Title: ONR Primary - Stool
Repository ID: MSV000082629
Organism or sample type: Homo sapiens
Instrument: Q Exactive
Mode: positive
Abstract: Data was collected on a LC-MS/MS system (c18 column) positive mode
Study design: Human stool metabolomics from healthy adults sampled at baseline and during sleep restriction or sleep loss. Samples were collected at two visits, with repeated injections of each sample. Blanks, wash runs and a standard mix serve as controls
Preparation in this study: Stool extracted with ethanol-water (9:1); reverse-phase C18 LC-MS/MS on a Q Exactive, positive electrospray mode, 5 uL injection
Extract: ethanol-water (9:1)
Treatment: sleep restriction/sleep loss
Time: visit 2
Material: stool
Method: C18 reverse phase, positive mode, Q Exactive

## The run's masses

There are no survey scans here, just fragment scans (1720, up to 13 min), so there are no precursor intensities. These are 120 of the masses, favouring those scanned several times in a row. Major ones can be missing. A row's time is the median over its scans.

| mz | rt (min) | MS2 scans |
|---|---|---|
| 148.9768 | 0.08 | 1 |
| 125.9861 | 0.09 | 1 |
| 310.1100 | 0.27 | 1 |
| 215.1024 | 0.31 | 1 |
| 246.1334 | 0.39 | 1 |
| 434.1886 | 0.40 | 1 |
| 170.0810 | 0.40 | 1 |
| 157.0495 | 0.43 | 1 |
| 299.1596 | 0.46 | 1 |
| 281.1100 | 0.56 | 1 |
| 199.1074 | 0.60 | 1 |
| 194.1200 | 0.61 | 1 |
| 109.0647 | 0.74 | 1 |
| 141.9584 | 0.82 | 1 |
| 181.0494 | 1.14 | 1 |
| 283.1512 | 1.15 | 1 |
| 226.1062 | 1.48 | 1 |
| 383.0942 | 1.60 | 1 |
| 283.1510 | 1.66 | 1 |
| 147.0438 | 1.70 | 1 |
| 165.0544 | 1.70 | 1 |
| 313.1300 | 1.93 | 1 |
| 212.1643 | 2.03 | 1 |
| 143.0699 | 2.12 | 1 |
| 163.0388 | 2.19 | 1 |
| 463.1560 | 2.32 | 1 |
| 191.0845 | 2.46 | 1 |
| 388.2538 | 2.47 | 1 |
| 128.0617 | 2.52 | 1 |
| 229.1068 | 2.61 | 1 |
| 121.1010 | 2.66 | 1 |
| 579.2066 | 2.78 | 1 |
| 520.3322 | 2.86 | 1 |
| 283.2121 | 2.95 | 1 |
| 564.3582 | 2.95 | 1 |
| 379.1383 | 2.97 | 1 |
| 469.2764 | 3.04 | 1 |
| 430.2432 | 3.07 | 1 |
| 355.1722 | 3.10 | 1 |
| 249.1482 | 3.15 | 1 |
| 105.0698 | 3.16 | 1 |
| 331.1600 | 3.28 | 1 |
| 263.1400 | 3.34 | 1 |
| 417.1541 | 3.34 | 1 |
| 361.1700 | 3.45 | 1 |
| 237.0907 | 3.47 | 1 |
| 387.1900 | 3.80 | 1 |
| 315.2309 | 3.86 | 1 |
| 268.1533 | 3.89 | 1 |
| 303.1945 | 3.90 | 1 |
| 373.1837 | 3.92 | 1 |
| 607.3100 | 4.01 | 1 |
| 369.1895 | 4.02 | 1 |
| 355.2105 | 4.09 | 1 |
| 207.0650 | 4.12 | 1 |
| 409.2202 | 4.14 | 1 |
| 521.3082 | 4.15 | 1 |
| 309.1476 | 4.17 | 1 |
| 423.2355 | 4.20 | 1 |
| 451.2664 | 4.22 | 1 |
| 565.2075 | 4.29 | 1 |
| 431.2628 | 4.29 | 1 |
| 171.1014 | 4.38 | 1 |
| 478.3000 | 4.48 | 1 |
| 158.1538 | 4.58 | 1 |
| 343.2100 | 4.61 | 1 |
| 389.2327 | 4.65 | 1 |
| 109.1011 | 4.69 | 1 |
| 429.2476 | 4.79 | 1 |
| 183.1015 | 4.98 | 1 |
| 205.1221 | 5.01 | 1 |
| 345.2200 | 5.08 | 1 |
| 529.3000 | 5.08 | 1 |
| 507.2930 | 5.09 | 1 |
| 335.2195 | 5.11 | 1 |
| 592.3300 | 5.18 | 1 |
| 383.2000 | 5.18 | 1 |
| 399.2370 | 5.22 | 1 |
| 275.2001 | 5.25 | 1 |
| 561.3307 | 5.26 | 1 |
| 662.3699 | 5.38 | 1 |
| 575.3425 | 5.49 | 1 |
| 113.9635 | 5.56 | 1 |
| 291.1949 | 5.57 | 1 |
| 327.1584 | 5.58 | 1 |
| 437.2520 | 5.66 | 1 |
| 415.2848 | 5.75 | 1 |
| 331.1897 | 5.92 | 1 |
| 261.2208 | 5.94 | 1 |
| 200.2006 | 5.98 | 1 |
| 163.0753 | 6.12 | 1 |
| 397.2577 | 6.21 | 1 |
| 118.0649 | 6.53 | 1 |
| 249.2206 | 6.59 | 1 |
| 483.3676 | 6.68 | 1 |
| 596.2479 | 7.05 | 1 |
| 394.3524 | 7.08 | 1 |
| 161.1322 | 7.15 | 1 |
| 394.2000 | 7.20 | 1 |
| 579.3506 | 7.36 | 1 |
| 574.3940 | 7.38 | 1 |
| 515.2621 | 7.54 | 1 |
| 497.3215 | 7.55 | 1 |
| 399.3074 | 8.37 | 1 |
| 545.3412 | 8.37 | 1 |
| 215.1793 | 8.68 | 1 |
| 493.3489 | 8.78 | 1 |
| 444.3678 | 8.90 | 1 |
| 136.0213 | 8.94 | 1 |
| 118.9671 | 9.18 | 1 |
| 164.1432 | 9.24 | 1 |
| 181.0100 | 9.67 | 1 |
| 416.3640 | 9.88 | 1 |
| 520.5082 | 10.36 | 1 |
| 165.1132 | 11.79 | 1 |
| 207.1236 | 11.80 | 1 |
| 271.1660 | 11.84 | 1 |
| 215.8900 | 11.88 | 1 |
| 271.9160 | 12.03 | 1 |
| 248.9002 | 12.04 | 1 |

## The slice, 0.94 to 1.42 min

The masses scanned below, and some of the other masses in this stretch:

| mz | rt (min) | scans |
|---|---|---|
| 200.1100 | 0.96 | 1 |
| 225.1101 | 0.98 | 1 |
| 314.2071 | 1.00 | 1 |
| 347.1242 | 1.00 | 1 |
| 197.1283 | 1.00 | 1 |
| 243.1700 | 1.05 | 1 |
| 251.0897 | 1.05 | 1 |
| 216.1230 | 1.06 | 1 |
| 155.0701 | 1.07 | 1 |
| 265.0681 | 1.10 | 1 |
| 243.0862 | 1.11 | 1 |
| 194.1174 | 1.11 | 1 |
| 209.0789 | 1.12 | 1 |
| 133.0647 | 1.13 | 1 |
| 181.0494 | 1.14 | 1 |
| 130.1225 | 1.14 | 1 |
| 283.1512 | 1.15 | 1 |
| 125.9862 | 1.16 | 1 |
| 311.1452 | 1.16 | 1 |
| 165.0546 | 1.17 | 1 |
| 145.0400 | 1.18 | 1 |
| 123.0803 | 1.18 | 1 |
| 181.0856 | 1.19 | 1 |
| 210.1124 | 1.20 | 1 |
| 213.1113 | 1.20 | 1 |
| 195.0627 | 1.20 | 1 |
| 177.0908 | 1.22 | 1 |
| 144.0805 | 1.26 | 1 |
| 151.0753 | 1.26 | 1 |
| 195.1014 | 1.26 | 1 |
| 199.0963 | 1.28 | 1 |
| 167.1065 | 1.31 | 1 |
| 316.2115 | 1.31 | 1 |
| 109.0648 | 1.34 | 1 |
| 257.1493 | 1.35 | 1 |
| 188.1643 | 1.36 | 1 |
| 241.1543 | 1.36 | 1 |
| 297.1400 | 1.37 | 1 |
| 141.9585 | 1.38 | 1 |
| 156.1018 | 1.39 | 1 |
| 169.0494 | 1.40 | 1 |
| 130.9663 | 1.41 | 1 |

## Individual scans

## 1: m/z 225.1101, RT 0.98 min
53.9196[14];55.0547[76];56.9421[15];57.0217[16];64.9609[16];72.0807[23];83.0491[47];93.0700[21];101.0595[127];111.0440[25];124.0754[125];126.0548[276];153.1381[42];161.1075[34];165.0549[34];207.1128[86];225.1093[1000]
Fragments with one fitting formula: 161.1075 C10H13N2+, 111.0440 C6H7O2+, 101.0595 C5H9O2+, 83.0491 C5H7O+, 72.0807 C4H10N+, 55.0547 C4H7+.

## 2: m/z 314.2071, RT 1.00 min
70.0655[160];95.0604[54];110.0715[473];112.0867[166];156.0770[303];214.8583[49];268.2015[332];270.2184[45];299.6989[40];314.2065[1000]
The ion is C15H28N3O4+.
Annotated peaks:
  70.0655 C4H8N+
  95.0604 C5H7N2+
  110.0715 C5H8N3+
  112.0867 C5H10N3+
  156.0770 C6H10N3O2+
  268.2015 C14H26N3O2+
  270.2184 C14H28N3O2+
  314.2065 C15H28N3O4+ precursor

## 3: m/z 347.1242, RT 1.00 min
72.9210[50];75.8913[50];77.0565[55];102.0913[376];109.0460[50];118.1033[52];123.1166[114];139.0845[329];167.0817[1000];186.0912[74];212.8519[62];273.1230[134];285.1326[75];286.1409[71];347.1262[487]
Best ion formula, uncertain: C17H19N2O6+.
Annotated peaks:
  102.0913 C5H12NO+
  123.1166 C9H15+
  167.0817 C8H11N2O2+
  186.0912 C12H12NO+
  273.1230 C15H17N2O3+
  347.1262 C17H19N2O6+ precursor

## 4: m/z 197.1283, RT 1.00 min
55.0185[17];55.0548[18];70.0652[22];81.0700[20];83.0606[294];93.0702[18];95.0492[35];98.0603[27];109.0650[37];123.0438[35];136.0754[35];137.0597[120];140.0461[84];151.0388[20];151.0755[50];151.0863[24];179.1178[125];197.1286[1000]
The ion is C10H17N2O2+.
Annotated peaks:
  55.0185 C3H3O+
  55.0548 C4H7+
  70.0652 C4H8N+
  81.0700 C6H9+
  83.0606 C4H7N2+
  93.0702 C7H9+
  95.0492 C6H7O+
  98.0603 C5H8NO+
  109.0650 C7H9O+
  123.0438 C7H7O2+
  136.0754 C8H10NO+
  137.0597 C8H9O2+
  151.0755 C9H11O2+
  151.0863 C8H11N2O+
  179.1178 C10H15N2O+
  197.1286 C10H17N2O2+ precursor

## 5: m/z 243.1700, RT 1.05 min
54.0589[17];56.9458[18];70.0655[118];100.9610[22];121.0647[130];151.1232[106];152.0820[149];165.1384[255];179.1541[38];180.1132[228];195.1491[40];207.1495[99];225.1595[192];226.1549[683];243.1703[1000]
Best ion formula, uncertain: C12H23N2O3+. A better scan would help confirm this.

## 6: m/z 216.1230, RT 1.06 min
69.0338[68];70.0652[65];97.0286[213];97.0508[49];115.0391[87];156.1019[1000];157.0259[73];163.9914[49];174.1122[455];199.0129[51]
Likely formula C10H17NO4 ([M+H]+, ion C10H18NO4+).
Annotated peaks:
  69.0338 C4H5O+
  70.0652 C4H8N+
  97.0286 C5H5O2+
  115.0391 C5H7O3+
  156.1019 C8H14NO2+
  174.1122 C8H16NO3+

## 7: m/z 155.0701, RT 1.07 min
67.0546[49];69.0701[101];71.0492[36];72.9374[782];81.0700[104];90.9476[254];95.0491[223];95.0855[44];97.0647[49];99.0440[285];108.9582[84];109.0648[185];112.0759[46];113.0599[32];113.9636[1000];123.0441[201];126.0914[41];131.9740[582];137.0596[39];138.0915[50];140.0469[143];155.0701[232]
Likely formula C8H10O3 ([M+H]+, ion C8H11O3+). Much of the strong signal is not assigned to this ion.

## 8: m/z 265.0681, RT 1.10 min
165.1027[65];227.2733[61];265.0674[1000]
The ion is C11H14NaO6+. This ion alone may not settle the call.

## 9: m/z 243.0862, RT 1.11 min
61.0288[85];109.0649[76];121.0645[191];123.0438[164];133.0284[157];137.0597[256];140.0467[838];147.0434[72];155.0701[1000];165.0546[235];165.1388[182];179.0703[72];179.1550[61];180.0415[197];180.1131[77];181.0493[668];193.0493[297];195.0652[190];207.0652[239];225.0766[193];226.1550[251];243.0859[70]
Likely formula C11H14O6 ([M+H]+, ion C11H15O6+).
Candidates for C11H14O6 [M+H]+, with the chance of each:
  2,3-dihydroxy-1-(4-hydroxy-3,5-dimethoxyphenyl)propan-1-one, COc1cc(C(=O)C(O)CO)cc(OC)c1O (0.48)
  methyl 2-hydroxy-2-(4-hydroxy-3,5-dimethoxyphenyl)acetate, COC(=O)C(O)c1cc(OC)c(O)c(OC)c1 (0.04)
  none of these (0.48)
Annotated peaks:
  61.0288 C2H5O2+
  109.0649 C7H9O+
  121.0645 C8H9O+
  123.0438 C7H7O2+
  133.0284 C8H5O2+
  137.0597 C8H9O2+
  140.0467 C7H8O3+•
  147.0434 C9H7O2+
  155.0701 C8H11O3+
  165.0546 C9H9O3+
  179.0703 C10H11O3+
  180.0415 C9H8O4+•
  181.0493 C9H9O4+
  193.0493 C10H9O4+
  195.0652 C10H11O4+
  207.0652 C11H11O4+
  225.0766 C11H13O5+
  243.0859 C11H15O6+ precursor

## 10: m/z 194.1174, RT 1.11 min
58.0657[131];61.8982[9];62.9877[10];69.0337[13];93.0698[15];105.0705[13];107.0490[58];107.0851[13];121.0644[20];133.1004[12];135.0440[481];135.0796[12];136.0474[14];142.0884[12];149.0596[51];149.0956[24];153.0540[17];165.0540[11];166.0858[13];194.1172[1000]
Likely formula C11H16NO2 ([M]+, ion C11H16NO2+).
Candidates for C11H16NO2 [M]+, with the chance of each:
  (4-carboxyphenyl)methyl-trimethylazanium, C[N+](C)(C)Cc1ccc(C(=O)O)cc1 (0.52)
  (3-carboxyphenyl)methyl-trimethylazanium, C[N+](C)(C)Cc1cccc(C(=O)O)c1 (0.06)
  none of these (0.42)
Annotated peaks:
  58.0657 C3H8N+
  107.0490 C7H7O+
  121.0644 C8H9O+
  135.0440 C8H7O2+
  149.0596 C9H9O2+
  149.0956 C10H13O+
  194.1172 C11H16NO2+ precursor

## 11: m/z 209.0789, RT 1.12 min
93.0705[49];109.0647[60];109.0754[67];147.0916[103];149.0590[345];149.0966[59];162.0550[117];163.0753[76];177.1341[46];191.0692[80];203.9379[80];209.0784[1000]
Precursor loses H2O to 191.0692, C2H4O2 to 149.0590. Fragments with one fitting formula: 109.0647 C7H9O+, 93.0705 C7H9+.

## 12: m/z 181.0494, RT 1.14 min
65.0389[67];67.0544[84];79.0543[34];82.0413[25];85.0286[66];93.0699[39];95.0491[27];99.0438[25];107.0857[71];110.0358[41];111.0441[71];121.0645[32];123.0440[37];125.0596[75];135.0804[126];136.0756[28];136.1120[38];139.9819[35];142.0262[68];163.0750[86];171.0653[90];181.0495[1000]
The ion is C9H9O4+.
Annotated peaks:
  65.0389 C5H5+
  67.0544 C5H7+
  79.0543 C6H7+
  85.0286 C4H5O2+
  93.0699 C7H9+
  95.0491 C6H7O+
  99.0438 C5H7O2+
  110.0358 C6H6O2+•
  111.0441 C6H7O2+
  123.0440 C7H7O2+
  125.0596 C7H9O2+
  142.0262 C6H6O4+•
  181.0495 C9H9O4+ precursor

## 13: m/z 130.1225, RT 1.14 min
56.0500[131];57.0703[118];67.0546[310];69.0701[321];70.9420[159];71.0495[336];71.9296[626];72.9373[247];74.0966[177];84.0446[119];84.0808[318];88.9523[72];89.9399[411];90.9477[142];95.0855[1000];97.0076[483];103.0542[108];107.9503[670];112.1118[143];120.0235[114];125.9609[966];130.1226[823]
Likely formula C7H15NO ([M+H]+, ion C7H16NO+).

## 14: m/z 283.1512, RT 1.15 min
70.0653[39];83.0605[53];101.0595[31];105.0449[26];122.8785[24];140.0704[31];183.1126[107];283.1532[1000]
Fragments with one fitting formula: 105.0449 C6H5N2+, 101.0595 C5H9O2+, 83.0605 C4H7N2+, 70.0653 C4H8N+. Commonly read as 70.0653 (proline immonium), though other structures fit. Candidate ion formulas, none certain: C11H19N6O3+, score 0.29.

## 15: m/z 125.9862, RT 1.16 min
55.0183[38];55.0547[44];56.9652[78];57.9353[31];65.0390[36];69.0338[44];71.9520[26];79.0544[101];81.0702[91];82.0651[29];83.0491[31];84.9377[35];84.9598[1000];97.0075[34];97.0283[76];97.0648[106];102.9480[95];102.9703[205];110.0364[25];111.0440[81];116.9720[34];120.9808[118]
Likely calcium adduct ion: CaC3H4NO2+.

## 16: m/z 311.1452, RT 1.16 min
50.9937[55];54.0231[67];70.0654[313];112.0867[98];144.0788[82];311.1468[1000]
Fragments with one fitting formula: 112.0867 C5H10N3+, 70.0654 C4H8N+. Commonly read as 70.0654 (proline immonium), though other structures fit.

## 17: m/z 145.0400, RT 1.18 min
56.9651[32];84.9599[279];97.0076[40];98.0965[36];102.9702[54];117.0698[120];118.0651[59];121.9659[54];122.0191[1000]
Unknown.

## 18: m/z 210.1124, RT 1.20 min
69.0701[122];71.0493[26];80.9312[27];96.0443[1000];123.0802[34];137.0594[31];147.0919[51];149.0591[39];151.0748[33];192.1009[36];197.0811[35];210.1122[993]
Best ion formula, uncertain: C11H16NO3+.
Candidates for C11H15NO3 [M+H]+, with the chance of each:
  6-(4-oxo-1-pyridinyl)hexanoic acid, O=C(O)CCCCCn1ccc(=O)cc1 (0.11)
  6-pyridin-3-yloxyhexanoic acid, O=C(O)CCCCCOc1cccnc1 (0.05)
  none of these (0.84)
Annotated peaks:
  69.0701 C5H9+
  96.0443 C5H6NO+
  210.1122 C11H16NO3+ precursor

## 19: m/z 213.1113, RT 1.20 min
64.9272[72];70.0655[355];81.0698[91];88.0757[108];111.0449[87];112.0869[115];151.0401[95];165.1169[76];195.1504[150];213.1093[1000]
Precursor loses C5H8O4 to 81.0698. Fragments with one fitting formula: 112.0869 C5H10N3+, 88.0757 C4H10NO+, 81.0698 C6H9+, 70.0655 C4H8N+. Commonly read as 70.0655 (proline immonium), though other structures fit.

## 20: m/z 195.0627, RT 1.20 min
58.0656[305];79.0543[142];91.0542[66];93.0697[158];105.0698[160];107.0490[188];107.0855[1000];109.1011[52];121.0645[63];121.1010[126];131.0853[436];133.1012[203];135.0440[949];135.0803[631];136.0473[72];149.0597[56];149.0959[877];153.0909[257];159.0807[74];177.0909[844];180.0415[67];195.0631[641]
Best ion formula, uncertain: C8H12NaO4+.

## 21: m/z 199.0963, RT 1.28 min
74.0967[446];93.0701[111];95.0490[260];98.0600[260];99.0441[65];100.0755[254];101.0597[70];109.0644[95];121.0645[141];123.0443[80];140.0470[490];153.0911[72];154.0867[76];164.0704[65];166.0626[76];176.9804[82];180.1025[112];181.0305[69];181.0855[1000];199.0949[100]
Likely formula C10H14O4 ([M+H]+, ion C10H15O4+). A better scan would help confirm this.
Annotated peaks:
  93.0701 C7H9+
  95.0490 C6H7O+
  99.0441 C5H7O2+
  101.0597 C5H9O2+
  109.0644 C7H9O+
  121.0645 C8H9O+
  123.0443 C7H7O2+
  140.0470 C7H8O3+•
  153.0911 C9H13O2+
  181.0855 C10H13O3+
  199.0949 C10H15O4+ precursor

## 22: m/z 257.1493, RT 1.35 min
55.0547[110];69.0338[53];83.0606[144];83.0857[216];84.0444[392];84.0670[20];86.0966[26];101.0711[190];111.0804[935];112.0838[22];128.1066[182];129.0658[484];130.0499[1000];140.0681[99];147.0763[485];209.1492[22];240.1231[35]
Likely formula C12H20N2O4 ([M+H]+, ion C12H21N2O4+).
Candidates for C12H20N2O4 [M+H]+, with the chance of each:
  N(2)-[(2E)-3-methylhex-2-enoyl]-glutamine, CCCC(C)=CC(=O)NC(CCC(N)=O)C(=O)O (0.17)
  5-amino-2-(hept-2-enoylamino)-5-oxopentanoic acid, CCCCC=CC(=O)NC(CCC(N)=O)C(=O)O (in silico) (0.06)
  none of these (0.77)
Annotated peaks:
  55.0547 C4H7+
  69.0338 C4H5O+
  83.0606 C4H7N2+
  83.0857 C6H11+
  84.0444 C4H6NO+
  101.0711 C4H9N2O+
  111.0804 C7H11O+
  128.1066 C7H14NO+
  129.0658 C5H9N2O2+
  130.0499 C5H8NO3+
  147.0763 C5H11N2O3+

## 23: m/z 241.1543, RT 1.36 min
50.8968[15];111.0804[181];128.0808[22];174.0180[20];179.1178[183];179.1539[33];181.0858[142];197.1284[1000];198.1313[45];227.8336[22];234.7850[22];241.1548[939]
The ion is C12H21N2O3+.
Candidates for C12H20N2O3 [M+H]+, with the chance of each:
  C=COC(=O)CCCCCC1NC(=O)NC1C (in silico) (0.19)
  none of these (0.81)
Annotated peaks:
  111.0804 C7H11O+
  179.1178 C10H15N2O+
  181.0858 C10H13O3+
  197.1284 C10H17N2O2+
  241.1548 C12H21N2O3+ precursor

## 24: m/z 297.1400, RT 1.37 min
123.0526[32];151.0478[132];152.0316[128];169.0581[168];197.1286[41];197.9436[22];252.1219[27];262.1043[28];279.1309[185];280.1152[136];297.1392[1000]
Precursor loses H2O to 279.1309, H2O + NH3 to 262.1043.

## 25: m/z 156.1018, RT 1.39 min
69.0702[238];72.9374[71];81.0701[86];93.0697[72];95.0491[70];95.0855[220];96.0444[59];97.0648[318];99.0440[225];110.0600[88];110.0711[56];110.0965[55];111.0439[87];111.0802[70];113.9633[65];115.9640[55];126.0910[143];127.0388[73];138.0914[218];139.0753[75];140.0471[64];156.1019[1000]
The ion is C8H14NO2+.
Annotated peaks:
  69.0702 C5H9+
  81.0701 C6H9+
  93.0697 C7H9+
  95.0491 C6H7O+
  95.0855 C7H11+
  96.0444 C5H6NO+
  97.0648 C6H9O+
  99.0440 C5H7O2+
  110.0600 C6H8NO+
  110.0965 C7H12N+
  111.0439 C6H7O2+
  111.0802 C7H11O+
  126.0910 C7H12NO+
  138.0914 C8H12NO+
  139.0753 C8H11O2+
  156.1019 C8H14NO2+ precursor

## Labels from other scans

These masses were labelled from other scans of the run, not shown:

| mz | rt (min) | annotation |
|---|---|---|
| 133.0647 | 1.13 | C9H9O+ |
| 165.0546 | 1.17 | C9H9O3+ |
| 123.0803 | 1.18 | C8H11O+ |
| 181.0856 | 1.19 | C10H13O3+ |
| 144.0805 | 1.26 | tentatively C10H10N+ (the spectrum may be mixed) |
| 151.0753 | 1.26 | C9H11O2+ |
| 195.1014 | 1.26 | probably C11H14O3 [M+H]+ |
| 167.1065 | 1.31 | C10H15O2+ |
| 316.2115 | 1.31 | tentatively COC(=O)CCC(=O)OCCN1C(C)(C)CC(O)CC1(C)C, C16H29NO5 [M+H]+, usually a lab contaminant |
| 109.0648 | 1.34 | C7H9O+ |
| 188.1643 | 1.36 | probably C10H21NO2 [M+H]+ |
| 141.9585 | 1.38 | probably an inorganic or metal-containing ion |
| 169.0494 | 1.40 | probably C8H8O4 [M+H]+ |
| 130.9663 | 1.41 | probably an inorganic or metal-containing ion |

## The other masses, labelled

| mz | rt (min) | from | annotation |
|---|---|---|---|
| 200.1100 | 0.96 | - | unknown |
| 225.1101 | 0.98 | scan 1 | unknown |
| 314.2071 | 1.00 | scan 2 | C15H28N3O4+ |
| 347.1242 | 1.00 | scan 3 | tentatively C17H19N2O6+ |
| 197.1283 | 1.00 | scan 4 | C10H17N2O2+ |
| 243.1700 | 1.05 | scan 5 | tentatively C12H23N2O3+ |
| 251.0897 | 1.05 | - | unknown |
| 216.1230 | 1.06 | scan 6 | probably C10H17NO4 [M+H]+ |
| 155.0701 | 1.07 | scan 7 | probably C8H10O3 [M+H]+ (the spectrum may be mixed) |
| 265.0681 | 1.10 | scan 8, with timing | probably [M+Na]+ of the molecule that gives 243.0862 (C11H14O6) |
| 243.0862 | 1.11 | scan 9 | probably C11H14O6 [M+H]+ |
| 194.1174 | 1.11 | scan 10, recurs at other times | probably C11H16NO2 [M]+ (perhaps background, or a peak's tail) |
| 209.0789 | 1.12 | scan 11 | unknown |
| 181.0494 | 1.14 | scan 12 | C9H9O4+ |
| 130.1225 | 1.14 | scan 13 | probably C7H15NO [M+H]+ |
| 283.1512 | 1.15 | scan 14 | unknown |
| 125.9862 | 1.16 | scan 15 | probably a calcium adduct ion |
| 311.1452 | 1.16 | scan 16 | unknown |
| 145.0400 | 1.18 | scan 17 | unknown |
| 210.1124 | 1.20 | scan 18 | tentatively C11H16NO3+ |
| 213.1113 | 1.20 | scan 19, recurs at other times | unknown (perhaps background, or a peak's tail) |
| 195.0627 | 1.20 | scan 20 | tentatively C8H12NaO4+ |
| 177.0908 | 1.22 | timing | probably [M+H-H2O]+ of the molecule that gives 195.1014 (C11H14O3) |
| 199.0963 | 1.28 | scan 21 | probably C10H14O4 [M+H]+ |
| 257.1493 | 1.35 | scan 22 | probably C12H20N2O4 [M+H]+ |
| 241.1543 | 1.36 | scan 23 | C12H21N2O3+ |
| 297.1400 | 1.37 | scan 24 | unknown |
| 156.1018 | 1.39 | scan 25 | C8H14NO2+ |

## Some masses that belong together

- At 1.11 min, 2 masses probably come from one molecule, C11H14O6: 243.0862 [M+H]+ and 265.0681 [M+Na]+.
- At 1.26 min, 2 masses probably come from one molecule, C11H14O3: 195.1014 [M+H]+ and 177.0908 [M+H-H2O]+.